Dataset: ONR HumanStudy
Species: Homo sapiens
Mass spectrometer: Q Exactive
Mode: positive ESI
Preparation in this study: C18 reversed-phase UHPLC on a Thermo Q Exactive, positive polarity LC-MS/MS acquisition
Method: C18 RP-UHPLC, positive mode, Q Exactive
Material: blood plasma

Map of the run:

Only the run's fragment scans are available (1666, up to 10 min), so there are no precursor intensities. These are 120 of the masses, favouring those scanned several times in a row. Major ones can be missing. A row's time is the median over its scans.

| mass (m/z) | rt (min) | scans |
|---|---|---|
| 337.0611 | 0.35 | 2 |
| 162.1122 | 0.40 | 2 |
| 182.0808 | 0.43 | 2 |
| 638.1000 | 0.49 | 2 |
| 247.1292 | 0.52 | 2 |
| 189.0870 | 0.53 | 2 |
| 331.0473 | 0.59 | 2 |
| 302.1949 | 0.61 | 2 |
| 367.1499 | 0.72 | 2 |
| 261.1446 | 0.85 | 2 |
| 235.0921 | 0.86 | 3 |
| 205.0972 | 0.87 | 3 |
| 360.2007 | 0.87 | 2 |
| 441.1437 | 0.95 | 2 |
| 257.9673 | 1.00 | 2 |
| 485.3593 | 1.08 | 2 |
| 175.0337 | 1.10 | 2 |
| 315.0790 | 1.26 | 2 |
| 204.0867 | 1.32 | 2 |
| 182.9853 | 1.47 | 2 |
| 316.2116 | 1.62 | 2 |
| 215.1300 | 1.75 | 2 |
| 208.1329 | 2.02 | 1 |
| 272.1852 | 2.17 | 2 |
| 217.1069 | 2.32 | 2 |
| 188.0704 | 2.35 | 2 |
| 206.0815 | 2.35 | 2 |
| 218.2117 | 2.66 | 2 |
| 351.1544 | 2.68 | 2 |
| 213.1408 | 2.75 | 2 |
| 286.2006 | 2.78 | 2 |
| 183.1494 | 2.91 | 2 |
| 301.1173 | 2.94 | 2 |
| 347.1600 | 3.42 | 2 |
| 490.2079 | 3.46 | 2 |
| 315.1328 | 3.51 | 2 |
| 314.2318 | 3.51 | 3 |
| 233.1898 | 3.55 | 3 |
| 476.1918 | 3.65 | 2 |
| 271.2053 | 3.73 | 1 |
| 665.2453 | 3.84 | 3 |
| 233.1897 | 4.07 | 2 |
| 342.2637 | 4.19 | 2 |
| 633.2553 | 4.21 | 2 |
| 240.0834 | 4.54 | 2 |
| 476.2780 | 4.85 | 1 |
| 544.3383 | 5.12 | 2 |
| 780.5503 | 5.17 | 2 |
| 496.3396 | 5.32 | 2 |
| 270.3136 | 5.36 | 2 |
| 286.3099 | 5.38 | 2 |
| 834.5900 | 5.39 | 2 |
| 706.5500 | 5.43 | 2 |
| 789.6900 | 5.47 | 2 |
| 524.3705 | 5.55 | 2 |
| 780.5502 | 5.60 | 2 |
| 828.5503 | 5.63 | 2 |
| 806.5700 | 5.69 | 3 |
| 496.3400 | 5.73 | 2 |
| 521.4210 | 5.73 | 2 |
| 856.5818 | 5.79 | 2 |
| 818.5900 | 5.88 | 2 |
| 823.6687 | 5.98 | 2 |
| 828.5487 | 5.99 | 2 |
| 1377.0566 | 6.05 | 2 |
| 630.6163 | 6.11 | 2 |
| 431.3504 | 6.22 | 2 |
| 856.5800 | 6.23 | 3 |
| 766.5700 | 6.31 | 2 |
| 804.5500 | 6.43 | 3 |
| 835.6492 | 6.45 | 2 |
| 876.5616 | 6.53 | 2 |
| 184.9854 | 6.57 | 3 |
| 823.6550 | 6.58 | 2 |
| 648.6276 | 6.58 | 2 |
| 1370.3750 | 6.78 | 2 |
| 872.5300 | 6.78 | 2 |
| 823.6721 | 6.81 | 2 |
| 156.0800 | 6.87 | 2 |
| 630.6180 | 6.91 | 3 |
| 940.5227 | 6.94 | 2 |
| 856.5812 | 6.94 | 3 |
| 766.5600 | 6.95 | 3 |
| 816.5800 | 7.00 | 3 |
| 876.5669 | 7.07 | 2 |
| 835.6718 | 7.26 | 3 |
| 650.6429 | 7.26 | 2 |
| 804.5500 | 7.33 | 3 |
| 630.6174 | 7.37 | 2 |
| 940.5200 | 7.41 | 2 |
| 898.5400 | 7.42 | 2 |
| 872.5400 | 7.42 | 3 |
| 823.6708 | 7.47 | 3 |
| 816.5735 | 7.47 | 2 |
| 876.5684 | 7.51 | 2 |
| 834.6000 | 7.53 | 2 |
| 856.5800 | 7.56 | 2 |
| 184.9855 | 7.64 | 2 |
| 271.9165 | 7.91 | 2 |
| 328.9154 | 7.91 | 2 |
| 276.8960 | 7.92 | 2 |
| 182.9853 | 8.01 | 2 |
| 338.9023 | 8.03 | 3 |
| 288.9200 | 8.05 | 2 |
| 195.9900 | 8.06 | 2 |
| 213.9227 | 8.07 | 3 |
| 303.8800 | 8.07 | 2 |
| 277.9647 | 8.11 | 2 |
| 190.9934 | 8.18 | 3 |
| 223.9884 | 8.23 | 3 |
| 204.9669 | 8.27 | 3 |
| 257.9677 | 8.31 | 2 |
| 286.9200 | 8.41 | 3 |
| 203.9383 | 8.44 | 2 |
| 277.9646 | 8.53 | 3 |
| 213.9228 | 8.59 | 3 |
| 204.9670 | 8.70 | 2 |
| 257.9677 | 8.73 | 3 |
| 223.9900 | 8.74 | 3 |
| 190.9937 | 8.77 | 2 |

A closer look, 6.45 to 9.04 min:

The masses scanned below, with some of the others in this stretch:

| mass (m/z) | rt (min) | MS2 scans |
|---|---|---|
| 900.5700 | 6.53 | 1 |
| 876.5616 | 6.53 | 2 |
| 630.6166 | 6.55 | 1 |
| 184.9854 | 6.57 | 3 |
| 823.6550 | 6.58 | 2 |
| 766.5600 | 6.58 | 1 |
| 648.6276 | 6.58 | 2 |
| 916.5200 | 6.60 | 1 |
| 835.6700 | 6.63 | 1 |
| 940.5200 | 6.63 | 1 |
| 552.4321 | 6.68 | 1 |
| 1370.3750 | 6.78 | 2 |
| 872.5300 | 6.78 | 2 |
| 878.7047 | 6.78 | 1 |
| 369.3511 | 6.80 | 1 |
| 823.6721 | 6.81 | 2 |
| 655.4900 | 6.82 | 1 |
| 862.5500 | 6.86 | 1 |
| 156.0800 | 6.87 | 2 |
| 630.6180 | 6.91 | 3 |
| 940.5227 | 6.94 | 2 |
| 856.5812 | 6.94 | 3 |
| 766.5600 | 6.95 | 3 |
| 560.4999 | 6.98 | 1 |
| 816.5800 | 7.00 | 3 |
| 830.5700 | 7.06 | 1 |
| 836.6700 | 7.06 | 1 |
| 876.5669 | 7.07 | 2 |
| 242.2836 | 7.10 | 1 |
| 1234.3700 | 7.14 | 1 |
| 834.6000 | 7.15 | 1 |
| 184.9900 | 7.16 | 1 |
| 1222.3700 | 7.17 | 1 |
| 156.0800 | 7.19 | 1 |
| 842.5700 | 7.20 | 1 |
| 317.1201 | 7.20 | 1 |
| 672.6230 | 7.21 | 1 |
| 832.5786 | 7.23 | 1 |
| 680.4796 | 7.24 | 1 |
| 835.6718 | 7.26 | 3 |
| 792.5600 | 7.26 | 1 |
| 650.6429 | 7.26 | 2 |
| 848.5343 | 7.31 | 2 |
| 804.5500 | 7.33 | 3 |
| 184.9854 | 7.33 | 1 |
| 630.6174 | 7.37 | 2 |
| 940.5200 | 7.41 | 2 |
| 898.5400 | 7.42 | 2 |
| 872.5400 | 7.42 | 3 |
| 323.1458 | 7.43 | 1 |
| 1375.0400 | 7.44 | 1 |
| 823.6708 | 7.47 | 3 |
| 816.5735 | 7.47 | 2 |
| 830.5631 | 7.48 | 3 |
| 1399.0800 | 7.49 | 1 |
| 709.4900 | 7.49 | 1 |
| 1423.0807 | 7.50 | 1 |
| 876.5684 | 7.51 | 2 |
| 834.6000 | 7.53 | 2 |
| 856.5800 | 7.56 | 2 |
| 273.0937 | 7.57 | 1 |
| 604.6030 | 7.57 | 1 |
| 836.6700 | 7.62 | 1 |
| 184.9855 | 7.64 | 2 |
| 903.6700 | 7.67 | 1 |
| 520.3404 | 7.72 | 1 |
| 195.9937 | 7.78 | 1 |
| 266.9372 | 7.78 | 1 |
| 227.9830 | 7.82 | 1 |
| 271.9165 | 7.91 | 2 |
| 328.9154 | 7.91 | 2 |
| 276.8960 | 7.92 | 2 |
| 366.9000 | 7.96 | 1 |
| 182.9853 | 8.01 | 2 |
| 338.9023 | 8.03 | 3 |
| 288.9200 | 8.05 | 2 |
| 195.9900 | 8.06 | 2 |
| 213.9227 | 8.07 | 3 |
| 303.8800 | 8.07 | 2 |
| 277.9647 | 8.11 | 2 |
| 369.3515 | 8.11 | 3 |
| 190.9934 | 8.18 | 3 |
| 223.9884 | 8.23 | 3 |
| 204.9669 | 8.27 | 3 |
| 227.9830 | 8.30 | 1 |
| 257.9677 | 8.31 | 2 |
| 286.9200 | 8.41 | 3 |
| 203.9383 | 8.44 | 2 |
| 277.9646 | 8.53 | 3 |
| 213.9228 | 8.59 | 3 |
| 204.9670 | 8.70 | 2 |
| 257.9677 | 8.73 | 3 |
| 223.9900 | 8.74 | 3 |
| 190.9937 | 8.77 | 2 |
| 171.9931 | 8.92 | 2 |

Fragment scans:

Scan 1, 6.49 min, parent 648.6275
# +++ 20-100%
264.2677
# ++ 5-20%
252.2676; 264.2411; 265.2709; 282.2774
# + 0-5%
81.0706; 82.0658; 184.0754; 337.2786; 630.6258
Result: ceramide; Cer 18:1;O2/24:1; C42H81NO3; [M+H]+. Double-bond positions are not determined.
Fragment ions:
282.2774 C18H36NO+
264.2677 C18H34N+
252.2676 C17H34N+

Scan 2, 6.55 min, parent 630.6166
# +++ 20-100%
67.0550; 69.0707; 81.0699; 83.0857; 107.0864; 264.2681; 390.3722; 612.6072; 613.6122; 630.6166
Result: Cer 18:1;O2/24:1, C42H81NO3, [M+H-H2O]+; ceramide by its class-specific fragments.
Fragment ions:
630.6166 precursor
612.6072 C42H78NO+
390.3722 C26H48NO+
264.2681 C18H34N+
107.0864 C8H11+
83.0857 C6H11+
81.0699 C6H9+
69.0707 C5H9+
67.0550 C5H7+

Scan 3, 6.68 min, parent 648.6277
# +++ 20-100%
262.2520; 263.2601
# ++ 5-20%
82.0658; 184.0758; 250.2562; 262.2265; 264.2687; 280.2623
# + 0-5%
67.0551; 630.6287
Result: Likely formula C42H81NO3 ([M+H]+, ion C42H82NO3+).
Fragment ions:
280.2623 C18H34NO+
264.2687 C18H34N+
262.2520 C18H32N+
82.0658 C5H8N+

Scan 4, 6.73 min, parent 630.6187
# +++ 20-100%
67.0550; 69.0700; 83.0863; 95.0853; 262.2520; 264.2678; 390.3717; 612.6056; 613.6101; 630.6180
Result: Fragments are those of a ceramide. Mass fits Cer 42:2;O2, C42H81NO3, as [M+H-H2O]+. Sum composition; the individual chains are not resolved.
Fragment ions:
630.6180 precursor
612.6056 C42H78NO+
390.3717 C26H48NO+
264.2678 C18H34N+
262.2520 C18H32N+
95.0853 C7H11+
83.0863 C6H11+
69.0700 C5H9+
67.0550 C5H7+

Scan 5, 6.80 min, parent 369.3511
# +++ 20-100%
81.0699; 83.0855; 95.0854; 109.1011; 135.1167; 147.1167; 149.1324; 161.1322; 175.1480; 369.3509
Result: The ion is C27H45+. Class: Steroids and steroid derivatives.
Fragment ions:
369.3509 precursor
175.1480 C13H19+
161.1322 C12H17+
149.1324 C11H17+
147.1167 C11H15+
135.1167 C10H15+
109.1011 C8H13+
95.0854 C7H11+
83.0855 C6H11+
81.0699 C6H9+

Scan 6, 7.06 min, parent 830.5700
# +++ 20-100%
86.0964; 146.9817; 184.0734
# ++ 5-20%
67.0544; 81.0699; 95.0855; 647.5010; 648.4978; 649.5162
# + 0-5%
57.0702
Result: Likely formula C46H82NO8P ([M+Na]+, ion C46H82NNaO8P+). Class: Glycerophospholipids.
Fragment ions:
146.9817 C2H5NaO4P+
95.0855 C7H11+
86.0964 C5H12N+
81.0699 C6H9+
67.0544 C5H7+
57.0702 C4H9+

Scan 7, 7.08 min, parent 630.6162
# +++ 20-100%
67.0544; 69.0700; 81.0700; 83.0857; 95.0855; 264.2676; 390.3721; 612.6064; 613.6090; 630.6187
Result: [M+H-H2O]+ of Cer 18:1;O2/24:1, C42H81NO3 (rule-based lipid annotation). Double-bond positions are not determined.
Fragment ions:
630.6187 precursor
612.6064 C42H78NO+
390.3721 C26H48NO+
264.2676 C18H34N+
95.0855 C7H11+
83.0857 C6H11+
81.0700 C6H9+
69.0700 C5H9+
67.0544 C5H7+

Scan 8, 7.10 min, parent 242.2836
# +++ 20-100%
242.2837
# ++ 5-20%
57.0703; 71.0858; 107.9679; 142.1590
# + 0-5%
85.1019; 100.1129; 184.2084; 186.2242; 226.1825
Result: The ion is C16H36N+.
Fragment ions:
242.2837 precursor
142.1590 C9H20N+
100.1129 C6H14N+
85.1019 C6H13+
71.0858 C5H11+
57.0703 C4H9+

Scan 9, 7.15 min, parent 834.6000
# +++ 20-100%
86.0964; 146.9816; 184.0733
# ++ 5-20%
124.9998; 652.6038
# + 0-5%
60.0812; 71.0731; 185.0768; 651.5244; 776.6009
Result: Lipid PC 40:6 (C48H84NO8P, [M+H]+); chains and positions are not fixed.
Fragment ions:
652.6038 C44H78NO2+
184.0733 C5H15NO4P+
124.9998 C2H6O4P+
86.0964 C5H12N+

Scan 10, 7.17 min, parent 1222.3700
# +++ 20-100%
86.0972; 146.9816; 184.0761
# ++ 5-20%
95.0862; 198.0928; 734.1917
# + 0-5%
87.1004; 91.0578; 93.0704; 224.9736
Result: Small ions: 95.0862 C7H11+, 86.0972 C5H12N+.

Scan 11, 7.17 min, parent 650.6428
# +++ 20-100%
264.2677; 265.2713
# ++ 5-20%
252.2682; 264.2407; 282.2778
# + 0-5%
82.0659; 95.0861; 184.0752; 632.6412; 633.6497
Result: Level 3: Cer 18:1;O2/24:0 | C42H83NO3 | [M+H]+. Double-bond positions are not determined.
Fragment ions:
282.2778 C18H36NO+
264.2677 C18H34N+
252.2682 C17H34N+

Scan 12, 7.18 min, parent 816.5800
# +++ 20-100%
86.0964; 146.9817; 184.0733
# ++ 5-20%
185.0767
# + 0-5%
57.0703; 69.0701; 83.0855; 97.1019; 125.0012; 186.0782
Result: A weak lead: PC 36:3;O2, C44H82NO10P, [M+H]+. This scan alone may not settle the call.
Fragment ions:
184.0733 C5H15NO4P+
86.0964 C5H12N+
83.0855 C6H11+
57.0703 C4H9+

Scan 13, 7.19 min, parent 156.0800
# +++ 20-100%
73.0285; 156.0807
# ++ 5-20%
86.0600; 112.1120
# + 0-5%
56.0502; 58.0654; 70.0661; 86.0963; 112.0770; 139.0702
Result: Small ions: 56.0502 C3H6N+.

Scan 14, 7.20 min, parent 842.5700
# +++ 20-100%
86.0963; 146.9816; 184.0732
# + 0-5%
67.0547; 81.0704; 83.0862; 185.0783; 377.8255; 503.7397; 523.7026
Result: Ion formula probably C47H82NNaO8P+. Class: Glycerophospholipids.
Fragment ions:
146.9816 C2H5NaO4P+
86.0963 C5H12N+

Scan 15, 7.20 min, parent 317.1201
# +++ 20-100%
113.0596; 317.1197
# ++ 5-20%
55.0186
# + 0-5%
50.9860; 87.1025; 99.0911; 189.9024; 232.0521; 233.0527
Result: Ion formula probably C12H22NaO8+. This ion alone may not settle the call.
Fragment ions:
317.1197 precursor
113.0596 C6H9O2+
55.0186 C3H3O+

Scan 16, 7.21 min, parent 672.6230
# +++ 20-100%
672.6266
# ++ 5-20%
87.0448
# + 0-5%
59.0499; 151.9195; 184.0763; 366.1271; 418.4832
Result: Comes out with scan 11, and together they fit one molecule, C42H83NO3, as [M+H]+ there and [M+Na]+ here. A weak lead: Cer 42:1;O2, C42H83NO3, [M+Na]+. This ion alone may not settle the call.
Fragment ions:
672.6266 precursor
87.0448 C4H7O2+
59.0499 C3H7O+

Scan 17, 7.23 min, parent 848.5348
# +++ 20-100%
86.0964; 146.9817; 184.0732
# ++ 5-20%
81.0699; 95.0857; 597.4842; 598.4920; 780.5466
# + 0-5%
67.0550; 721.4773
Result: Ion formula probably C45H80NNaO10P+. This ion alone may not settle the call.
Fragment ions:
146.9817 C2H5NaO4P+
95.0857 C7H11+
86.0964 C5H12N+
81.0699 C6H9+
67.0550 C5H7+

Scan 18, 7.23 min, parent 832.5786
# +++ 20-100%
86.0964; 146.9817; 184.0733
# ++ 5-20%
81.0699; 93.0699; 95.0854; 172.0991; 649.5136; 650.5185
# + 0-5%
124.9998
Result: Ion formula probably C46H84NNaO8P+.
Fragment ions:
146.9817 C2H5NaO4P+
95.0854 C7H11+
93.0699 C7H9+
86.0964 C5H12N+
81.0699 C6H9+

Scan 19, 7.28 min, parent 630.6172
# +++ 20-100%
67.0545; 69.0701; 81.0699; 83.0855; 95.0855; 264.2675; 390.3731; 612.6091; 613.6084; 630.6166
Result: Fragments are those of a ceramide. Mass fits Cer 18:1;O2/24:1, C42H81NO3, as [M+H-H2O]+.
Fragment ions:
630.6166 precursor
612.6091 C42H78NO+
390.3731 C26H48NO+
264.2675 C18H34N+
95.0855 C7H11+
83.0855 C6H11+
81.0699 C6H9+
69.0701 C5H9+
67.0545 C5H7+

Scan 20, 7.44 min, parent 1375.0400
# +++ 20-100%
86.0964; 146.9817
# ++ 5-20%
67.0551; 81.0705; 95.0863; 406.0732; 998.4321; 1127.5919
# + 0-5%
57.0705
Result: Small ions: 95.0863 C7H11+, 86.0964 C5H12N+, 81.0705 C6H9+, 67.0551 C5H7+. Possible markers: 86.0964 (leucine or isoleucine immonium).

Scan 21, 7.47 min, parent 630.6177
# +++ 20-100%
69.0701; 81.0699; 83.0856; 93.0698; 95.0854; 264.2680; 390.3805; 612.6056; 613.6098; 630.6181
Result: Level 3: Cer 18:1;O2/24:1 | C42H81NO3 | [M+H-H2O]+.
Fragment ions:
630.6181 precursor
612.6056 C42H78NO+
264.2680 C18H34N+
95.0854 C7H11+
93.0698 C7H9+
83.0856 C6H11+
81.0699 C6H9+
69.0701 C5H9+

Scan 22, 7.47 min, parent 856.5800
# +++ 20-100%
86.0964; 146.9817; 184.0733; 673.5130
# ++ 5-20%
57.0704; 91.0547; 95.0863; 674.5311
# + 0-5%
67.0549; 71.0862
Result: Lipid PC 40:6 (C48H84NO8P, [M+Na]+); chains and positions are not fixed.
Fragment ions:
146.9817 C2H5NaO4P+
95.0863 C7H11+
91.0547 C7H7+
86.0964 C5H12N+
71.0862 C5H11+
67.0549 C5H7+
57.0704 C4H9+

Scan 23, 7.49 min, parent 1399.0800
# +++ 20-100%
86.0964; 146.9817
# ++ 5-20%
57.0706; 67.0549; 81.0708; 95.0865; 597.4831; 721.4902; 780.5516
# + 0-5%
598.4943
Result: Small ions: 95.0865 C7H11+, 86.0964 C5H12N+, 81.0708 C6H9+, 67.0549 C5H7+, 57.0706 C4H9+. Possible markers: 86.0964 (leucine or isoleucine immonium).

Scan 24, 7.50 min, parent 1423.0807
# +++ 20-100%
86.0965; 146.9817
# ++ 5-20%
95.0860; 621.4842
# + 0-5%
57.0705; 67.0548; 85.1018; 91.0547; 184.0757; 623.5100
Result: Small ions: 95.0860 C7H11+, 86.0965 C5H12N+.

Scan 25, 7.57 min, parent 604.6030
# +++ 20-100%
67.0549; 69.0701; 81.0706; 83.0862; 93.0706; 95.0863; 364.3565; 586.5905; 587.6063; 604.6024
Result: Ion formula probably C40H78NO2+.
Fragment ions:
604.6024 precursor
586.5905 C40H76NO+
364.3565 C24H46NO+
95.0863 C7H11+
93.0706 C7H9+
83.0862 C6H11+
81.0706 C6H9+
69.0701 C5H9+
67.0549 C5H7+

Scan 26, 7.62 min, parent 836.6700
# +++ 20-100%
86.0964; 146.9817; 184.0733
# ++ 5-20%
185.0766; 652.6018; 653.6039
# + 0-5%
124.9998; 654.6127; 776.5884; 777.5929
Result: Ion formula probably C47H93N2NaO6P+. The selected precursor is its M+1 isotope peak.

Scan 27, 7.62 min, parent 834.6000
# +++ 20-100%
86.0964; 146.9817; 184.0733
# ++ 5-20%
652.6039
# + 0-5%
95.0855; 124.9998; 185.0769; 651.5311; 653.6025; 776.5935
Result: Elutes with scan 22, and the two masses fit one molecule, C48H84NO8P, as [M+Na]+ there and [M+H]+ here. From this scan alone: Ion formula probably C46H86NNaO8P+.
Fragment ions:
146.9817 C2H5NaO4P+
86.0964 C5H12N+

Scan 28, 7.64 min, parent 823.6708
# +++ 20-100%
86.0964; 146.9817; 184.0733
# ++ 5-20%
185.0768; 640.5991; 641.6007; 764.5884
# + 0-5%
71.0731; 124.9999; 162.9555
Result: Ion formula probably C46H93N2NaO6P+.
Fragment ions:
764.5884 C43H84NNaO6P+
146.9817 C2H5NaO4P+
86.0964 C5H12N+

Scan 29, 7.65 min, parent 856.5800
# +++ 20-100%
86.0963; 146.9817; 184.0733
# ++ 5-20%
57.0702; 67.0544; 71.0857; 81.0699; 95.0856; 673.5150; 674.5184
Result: Lipid PC 40:6 (C48H84NO8P, [M+Na]+); chains and positions are not fixed.
Fragment ions:
146.9817 C2H5NaO4P+
95.0856 C7H11+
86.0963 C5H12N+
81.0699 C6H9+
71.0857 C5H11+
67.0544 C5H7+
57.0702 C4H9+

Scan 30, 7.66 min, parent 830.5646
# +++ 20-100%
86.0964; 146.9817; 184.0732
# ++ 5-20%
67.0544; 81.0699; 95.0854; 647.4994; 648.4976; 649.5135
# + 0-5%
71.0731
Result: Likely formula C46H82NO8P ([M+Na]+, ion C46H82NNaO8P+).
Fragment ions:
146.9817 C2H5NaO4P+
95.0854 C7H11+
86.0964 C5H12N+
81.0699 C6H9+
67.0544 C5H7+

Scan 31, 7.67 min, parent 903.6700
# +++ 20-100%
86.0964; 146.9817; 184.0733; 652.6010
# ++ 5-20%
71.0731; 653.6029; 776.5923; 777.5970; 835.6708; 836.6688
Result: Small ions: 86.0964 C5H12N+.

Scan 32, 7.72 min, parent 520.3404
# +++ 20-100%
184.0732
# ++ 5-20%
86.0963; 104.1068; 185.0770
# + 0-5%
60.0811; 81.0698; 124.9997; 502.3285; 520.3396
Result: Fragments are those of a lysophosphatidylcholine. Mass fits LPC 18:2, C26H50NO7P, as [M+H]+.
Fragment ions:
520.3396 precursor
184.0732 C5H15NO4P+
124.9997 C2H6O4P+
104.1068 C5H14NO+
86.0963 C5H12N+

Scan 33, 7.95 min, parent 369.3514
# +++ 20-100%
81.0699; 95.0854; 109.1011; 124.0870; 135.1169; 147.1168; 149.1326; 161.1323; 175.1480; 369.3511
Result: The ion is C27H45+.
Fragment ions:
369.3511 precursor
175.1480 C13H19+
161.1323 C12H17+
149.1326 C11H17+
147.1168 C11H15+
135.1169 C10H15+
109.1011 C8H13+
95.0854 C7H11+
81.0699 C6H9+

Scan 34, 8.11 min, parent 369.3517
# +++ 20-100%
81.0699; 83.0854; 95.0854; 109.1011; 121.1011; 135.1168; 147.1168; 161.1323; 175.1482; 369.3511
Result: The ion is C27H45+.
Fragment ions:
369.3511 precursor
175.1482 C13H19+
161.1323 C12H17+
147.1168 C11H15+
135.1168 C10H15+
121.1011 C9H13+
109.1011 C8H13+
95.0854 C7H11+
83.0854 C6H11+
81.0699 C6H9+

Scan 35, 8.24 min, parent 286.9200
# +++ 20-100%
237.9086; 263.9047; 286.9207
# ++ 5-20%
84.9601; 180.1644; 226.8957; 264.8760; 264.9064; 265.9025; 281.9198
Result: Reads as inorganic or metal-containing ion.

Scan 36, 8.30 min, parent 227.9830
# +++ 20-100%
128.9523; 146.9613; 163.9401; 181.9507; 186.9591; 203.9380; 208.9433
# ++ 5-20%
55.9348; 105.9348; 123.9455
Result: Reads as inorganic or metal-containing ion.

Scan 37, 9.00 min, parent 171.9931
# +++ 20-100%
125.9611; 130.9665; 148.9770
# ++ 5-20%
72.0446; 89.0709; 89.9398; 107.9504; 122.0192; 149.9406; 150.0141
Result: Reads as inorganic or metal-containing ion.

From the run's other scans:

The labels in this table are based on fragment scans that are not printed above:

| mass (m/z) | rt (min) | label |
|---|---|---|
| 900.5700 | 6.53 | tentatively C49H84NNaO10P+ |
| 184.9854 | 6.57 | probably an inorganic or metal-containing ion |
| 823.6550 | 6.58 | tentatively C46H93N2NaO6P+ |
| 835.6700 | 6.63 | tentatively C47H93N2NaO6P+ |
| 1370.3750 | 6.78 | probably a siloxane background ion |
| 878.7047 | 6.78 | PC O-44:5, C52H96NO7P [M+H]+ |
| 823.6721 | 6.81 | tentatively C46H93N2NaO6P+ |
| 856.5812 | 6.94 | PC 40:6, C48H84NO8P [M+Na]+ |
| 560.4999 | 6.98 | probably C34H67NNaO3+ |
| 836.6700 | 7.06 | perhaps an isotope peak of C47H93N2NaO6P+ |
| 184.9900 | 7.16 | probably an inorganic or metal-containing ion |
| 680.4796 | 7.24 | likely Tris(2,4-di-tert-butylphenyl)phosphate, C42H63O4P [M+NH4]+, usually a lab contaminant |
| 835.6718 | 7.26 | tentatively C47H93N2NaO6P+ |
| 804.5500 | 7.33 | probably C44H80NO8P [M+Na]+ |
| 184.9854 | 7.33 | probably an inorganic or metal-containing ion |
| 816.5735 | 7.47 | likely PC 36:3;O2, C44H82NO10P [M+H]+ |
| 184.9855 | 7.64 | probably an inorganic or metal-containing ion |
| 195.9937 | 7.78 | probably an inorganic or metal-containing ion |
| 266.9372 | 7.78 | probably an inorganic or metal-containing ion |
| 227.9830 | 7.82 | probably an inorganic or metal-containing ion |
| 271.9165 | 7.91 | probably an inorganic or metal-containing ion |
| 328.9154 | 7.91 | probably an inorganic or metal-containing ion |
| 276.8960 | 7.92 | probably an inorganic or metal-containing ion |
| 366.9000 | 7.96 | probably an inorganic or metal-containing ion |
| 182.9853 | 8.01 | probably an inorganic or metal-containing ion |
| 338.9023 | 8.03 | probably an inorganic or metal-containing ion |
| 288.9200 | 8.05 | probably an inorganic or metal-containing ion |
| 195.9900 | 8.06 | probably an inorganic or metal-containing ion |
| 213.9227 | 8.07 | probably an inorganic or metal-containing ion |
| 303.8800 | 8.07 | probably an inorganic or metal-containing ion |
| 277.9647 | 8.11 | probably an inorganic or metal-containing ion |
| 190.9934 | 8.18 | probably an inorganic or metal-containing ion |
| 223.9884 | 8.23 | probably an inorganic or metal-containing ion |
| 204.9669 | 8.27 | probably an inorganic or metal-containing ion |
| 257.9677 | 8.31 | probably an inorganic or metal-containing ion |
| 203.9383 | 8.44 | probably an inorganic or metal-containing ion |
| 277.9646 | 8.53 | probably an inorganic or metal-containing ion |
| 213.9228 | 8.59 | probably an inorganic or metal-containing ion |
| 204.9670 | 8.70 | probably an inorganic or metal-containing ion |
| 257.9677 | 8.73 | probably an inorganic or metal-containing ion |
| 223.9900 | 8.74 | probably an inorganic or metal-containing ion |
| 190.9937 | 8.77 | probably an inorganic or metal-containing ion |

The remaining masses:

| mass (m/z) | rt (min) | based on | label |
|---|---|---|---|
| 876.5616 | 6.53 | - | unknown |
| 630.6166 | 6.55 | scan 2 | Cer 18:1;O2/24:1, C42H81NO3 [M+H-H2O]+ |
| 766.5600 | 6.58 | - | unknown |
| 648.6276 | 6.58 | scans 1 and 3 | Cer 18:1;O2/24:1, C42H81NO3 [M+H]+ |
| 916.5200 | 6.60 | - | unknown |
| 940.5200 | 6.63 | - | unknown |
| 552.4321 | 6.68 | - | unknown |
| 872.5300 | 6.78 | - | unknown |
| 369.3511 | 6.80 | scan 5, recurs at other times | C27H45+ (perhaps background, or a peak's tail) |
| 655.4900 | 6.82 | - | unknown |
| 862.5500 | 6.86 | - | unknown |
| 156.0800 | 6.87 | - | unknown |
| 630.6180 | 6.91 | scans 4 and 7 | Cer 42:2;O2, C42H81NO3 [M+H-H2O]+ |
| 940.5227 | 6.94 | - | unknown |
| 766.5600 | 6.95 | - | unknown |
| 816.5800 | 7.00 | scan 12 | tentatively PC 36:3;O2, C44H82NO10P [M+H]+ |
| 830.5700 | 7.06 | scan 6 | probably C46H82NO8P [M+Na]+ |
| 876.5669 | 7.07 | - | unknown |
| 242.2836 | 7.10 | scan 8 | C16H36N+ |
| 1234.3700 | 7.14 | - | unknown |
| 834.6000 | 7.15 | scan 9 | PC 40:6, C48H84NO8P [M+H]+ |
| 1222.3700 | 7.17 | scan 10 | unknown |
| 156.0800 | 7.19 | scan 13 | unknown |
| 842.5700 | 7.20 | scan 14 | tentatively C47H82NNaO8P+ |
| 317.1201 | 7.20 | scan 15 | tentatively C12H22NaO8+ |
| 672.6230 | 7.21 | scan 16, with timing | probably [M+Na]+ of the molecule that gives 650.6429 (Cer 18:1;O2/24:0) |
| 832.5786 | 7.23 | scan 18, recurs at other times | tentatively C46H84NNaO8P+ (perhaps background, or a peak's tail) |
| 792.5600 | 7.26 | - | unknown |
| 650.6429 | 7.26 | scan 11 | Cer 18:1;O2/24:0, C42H83NO3 [M+H]+ |
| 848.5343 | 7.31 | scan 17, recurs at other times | tentatively C45H80NNaO10P+ (perhaps background, or a peak's tail) |
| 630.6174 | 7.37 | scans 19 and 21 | Cer 18:1;O2/24:1, C42H81NO3 [M+H-H2O]+ |
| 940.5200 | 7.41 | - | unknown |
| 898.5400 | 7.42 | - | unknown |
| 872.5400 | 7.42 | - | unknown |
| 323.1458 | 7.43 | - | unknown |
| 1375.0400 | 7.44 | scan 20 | unknown |
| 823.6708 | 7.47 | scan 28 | tentatively C46H93N2NaO6P+ |
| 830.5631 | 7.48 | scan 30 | probably C46H82NO8P [M+Na]+ |
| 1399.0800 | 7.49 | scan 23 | unknown |
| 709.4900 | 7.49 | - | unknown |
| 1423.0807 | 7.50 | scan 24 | unknown |
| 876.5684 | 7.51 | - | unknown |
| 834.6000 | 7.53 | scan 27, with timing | tentatively C46H86NNaO8P+, though it may just be [M+H]+ of the molecule that gives 856.5800 (PC 40:6) |
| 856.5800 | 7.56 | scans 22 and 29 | PC 40:6, C48H84NO8P [M+Na]+ |
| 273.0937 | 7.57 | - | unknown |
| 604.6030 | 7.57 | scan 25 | tentatively C40H78NO2+ |
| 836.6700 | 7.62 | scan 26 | perhaps an isotope peak of C47H93N2NaO6P+ |
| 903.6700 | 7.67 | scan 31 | unknown |
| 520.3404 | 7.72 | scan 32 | LPC 18:2, C26H50NO7P [M+H]+ |
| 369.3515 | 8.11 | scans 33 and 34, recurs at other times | C27H45+ (perhaps background, or a peak's tail) |
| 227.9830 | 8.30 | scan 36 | probably an inorganic or metal-containing ion |
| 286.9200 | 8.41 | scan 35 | probably an inorganic or metal-containing ion |
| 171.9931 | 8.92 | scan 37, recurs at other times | probably an inorganic or metal-containing ion (perhaps background, or a peak's tail) |

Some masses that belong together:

- At 7.26 min, 2 masses probably come from one molecule, Cer 18:1;O2/24:0 (C42H83NO3): 650.6429 [M+H]+ and 672.6230 [M+Na]+.